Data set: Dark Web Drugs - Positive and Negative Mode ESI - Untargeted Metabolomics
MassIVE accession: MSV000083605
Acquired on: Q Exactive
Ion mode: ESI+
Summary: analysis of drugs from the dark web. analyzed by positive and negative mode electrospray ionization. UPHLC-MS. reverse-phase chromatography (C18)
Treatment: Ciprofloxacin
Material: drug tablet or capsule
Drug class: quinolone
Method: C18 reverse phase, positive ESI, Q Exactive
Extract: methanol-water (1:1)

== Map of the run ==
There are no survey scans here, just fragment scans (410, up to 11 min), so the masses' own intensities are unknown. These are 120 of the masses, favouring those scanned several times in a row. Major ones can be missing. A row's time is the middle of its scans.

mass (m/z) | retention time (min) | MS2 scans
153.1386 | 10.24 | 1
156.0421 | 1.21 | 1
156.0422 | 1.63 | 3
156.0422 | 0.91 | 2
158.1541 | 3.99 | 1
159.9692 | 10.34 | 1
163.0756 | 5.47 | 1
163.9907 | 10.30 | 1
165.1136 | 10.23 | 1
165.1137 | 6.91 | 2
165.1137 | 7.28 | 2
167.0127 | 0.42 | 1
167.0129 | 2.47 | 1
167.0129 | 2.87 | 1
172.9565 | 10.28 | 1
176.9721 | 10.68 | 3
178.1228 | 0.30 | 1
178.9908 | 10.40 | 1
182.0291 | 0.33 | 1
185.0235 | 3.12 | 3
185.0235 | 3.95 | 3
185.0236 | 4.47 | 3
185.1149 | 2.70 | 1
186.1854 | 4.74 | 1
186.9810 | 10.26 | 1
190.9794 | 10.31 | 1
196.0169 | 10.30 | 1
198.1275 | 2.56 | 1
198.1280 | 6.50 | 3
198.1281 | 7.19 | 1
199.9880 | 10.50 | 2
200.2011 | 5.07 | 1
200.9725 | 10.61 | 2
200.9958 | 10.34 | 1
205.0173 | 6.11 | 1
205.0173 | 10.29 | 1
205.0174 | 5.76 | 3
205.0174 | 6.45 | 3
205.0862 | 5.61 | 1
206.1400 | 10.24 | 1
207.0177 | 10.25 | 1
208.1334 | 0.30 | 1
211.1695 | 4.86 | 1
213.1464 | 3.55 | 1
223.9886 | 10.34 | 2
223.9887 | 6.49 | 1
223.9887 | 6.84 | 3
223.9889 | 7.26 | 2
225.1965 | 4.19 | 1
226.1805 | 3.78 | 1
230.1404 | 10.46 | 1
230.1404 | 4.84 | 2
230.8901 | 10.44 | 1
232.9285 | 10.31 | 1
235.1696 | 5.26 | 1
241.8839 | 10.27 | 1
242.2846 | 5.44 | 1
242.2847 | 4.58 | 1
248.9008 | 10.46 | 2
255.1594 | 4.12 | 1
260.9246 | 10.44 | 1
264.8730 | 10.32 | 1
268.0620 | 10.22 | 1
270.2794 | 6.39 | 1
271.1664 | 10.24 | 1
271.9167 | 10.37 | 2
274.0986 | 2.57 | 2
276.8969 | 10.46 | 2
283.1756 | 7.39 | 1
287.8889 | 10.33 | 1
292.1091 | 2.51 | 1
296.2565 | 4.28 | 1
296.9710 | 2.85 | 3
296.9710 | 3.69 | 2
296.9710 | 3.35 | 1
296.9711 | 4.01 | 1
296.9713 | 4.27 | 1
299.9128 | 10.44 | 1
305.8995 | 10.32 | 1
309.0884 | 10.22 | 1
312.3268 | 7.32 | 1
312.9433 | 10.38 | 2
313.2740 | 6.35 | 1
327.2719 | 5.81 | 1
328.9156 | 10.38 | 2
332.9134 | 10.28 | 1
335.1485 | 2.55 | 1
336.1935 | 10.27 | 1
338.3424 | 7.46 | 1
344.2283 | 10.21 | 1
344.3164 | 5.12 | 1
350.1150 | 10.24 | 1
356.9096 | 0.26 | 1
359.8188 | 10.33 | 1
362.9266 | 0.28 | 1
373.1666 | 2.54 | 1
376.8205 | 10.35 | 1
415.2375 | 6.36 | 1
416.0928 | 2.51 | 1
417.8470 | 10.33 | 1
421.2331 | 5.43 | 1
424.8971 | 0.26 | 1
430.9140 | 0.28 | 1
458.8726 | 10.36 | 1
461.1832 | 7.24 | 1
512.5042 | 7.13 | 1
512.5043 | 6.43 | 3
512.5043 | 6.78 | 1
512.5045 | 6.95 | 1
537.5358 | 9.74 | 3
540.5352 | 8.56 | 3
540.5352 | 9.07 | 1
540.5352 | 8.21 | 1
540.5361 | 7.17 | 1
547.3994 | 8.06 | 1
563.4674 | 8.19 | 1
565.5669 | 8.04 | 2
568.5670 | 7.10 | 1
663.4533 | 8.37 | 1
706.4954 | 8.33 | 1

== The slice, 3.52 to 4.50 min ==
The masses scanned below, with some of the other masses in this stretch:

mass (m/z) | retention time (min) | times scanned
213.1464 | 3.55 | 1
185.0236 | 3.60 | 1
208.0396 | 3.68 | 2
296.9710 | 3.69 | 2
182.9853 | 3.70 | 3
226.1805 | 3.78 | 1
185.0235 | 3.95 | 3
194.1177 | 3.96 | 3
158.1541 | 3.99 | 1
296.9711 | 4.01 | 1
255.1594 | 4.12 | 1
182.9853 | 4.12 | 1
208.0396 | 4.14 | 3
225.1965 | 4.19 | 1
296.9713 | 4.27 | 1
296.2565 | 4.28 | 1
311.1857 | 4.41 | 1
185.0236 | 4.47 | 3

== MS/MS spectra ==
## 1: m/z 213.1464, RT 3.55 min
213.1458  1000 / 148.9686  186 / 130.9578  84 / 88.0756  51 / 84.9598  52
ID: Reads as inorganic or metal-containing ion.

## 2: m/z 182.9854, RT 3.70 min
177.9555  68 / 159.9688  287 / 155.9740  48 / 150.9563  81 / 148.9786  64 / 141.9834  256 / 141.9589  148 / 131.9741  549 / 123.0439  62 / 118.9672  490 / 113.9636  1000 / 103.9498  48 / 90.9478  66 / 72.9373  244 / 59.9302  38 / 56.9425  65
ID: Reads as inorganic or metal-containing ion.

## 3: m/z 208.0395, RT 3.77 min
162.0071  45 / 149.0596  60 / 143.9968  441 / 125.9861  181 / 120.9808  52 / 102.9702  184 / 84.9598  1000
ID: Reads as calcium adduct ion (CaC7H10N3O2+).

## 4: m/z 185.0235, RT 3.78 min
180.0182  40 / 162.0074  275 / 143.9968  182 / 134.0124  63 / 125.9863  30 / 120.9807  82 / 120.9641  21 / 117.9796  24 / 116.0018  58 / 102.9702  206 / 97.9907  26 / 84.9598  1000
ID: Reads as calcium adduct ion (CaC5H9N2O3+).

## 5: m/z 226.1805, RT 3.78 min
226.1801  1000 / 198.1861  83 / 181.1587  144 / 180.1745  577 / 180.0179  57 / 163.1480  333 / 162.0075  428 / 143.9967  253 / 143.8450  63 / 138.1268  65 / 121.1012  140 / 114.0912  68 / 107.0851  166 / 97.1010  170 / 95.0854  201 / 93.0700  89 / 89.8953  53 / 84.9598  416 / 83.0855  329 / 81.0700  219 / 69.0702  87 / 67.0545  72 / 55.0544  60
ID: Tentative composition C13H24NO2+.

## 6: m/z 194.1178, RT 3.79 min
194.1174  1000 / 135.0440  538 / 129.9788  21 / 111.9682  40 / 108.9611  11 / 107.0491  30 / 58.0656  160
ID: Tentatively (4-carboxyphenyl)methyl-trimethylazanium, C[N+](C)(C)Cc1ccc(C(=O)O)cc1 (C11H16NO2, [M]+).
Structure candidates for C11H16NO2 [M]+, most likely first:
- 0.58 (4-carboxyphenyl)methyl-trimethylazanium, C[N+](C)(C)Cc1ccc(C(=O)O)cc1
- 0.06 (3-carboxyphenyl)methyl-trimethylazanium, C[N+](C)(C)Cc1cccc(C(=O)O)c1
- 0.36 not listed

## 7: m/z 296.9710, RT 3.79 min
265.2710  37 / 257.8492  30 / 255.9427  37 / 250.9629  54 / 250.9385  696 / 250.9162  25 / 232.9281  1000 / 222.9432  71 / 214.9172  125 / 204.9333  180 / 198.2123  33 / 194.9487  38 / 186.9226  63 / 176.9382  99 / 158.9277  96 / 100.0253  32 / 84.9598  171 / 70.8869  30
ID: Reads as inorganic or metal-containing ion.

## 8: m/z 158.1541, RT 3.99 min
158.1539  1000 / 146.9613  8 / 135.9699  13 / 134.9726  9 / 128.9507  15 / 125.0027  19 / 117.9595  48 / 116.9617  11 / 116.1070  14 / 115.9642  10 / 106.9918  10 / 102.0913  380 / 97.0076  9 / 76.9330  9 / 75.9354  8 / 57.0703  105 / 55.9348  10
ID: Ion C9H20NO+, likely [M+H]+ of C9H19NO; structure open. This scan alone may not settle the call.

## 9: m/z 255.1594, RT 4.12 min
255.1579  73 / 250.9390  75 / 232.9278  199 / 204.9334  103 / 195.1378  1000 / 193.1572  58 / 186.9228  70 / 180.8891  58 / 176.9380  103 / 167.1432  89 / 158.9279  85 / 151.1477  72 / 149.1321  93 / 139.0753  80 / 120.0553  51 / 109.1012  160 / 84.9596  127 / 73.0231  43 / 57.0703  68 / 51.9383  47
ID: Ion C14H23O4+, likely [M+H]+ of C14H22O4; structure open.

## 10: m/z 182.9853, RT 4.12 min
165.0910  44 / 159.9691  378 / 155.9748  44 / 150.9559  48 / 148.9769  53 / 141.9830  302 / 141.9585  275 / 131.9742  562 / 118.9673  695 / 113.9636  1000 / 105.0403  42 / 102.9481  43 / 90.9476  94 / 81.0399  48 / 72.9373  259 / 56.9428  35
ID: Reads as inorganic or metal-containing ion.

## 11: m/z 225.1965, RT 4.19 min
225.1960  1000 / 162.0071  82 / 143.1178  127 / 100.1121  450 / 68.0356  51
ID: Likely Dicyclohexylurea, O=C(NC1CCCCC1)NC1CCCCC1 (C13H24N2O, [M+H]+).
Structure candidates for C13H24N2O [M+H]+, most likely first:
- 0.84 Dicyclohexylurea, O=C(NC1CCCCC1)NC1CCCCC1
- 0.16 not listed

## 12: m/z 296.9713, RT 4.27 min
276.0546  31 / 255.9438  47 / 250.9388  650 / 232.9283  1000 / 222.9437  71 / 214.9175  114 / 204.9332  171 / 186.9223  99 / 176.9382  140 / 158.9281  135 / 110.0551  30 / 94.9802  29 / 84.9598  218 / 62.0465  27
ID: Reads as inorganic or metal-containing ion.

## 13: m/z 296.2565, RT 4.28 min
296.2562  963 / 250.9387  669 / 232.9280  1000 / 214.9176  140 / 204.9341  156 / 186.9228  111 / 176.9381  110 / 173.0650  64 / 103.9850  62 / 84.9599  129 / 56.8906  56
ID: Reads as inorganic or metal-containing ion.

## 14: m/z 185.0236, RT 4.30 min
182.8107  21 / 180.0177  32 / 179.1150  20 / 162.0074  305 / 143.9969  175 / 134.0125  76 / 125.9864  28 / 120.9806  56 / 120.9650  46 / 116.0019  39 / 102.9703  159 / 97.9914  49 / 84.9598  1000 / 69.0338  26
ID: Reads as calcium adduct ion (CaC5H9N2O3+).

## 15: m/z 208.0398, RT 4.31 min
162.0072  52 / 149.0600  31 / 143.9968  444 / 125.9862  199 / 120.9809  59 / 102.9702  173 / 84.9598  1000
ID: Reads as calcium adduct ion (CaC7H10N3O2+).

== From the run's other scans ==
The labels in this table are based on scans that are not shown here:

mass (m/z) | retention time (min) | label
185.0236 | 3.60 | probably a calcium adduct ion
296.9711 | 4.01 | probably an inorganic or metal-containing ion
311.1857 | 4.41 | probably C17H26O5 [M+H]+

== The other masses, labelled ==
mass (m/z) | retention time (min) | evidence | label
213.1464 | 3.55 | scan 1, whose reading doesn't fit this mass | not assigned
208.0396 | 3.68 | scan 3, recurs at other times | probably a calcium adduct ion (perhaps background, or a peak's tail)
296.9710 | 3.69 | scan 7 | probably an inorganic or metal-containing ion
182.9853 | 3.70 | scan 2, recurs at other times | probably an inorganic or metal-containing ion (perhaps background, or a peak's tail)
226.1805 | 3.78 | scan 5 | tentatively C13H24NO2+
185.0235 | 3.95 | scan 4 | probably a calcium adduct ion
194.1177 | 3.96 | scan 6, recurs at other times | tentatively (4-carboxyphenyl)methyl-trimethylazanium, C11H16NO2 [M]+, usually a lab contaminant (perhaps background, or a peak's tail)
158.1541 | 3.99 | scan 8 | probably C9H19NO [M+H]+
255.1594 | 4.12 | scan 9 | probably C14H22O4 [M+H]+
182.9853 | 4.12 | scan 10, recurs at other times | probably an inorganic or metal-containing ion (perhaps background, or a peak's tail)
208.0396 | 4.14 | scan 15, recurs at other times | probably a calcium adduct ion (perhaps background, or a peak's tail)
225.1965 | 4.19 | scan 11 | likely Dicyclohexylurea, C13H24N2O [M+H]+, usually a lab contaminant
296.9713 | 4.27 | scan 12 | probably an inorganic or metal-containing ion
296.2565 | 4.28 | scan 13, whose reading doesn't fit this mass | not assigned
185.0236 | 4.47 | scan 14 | probably a calcium adduct ion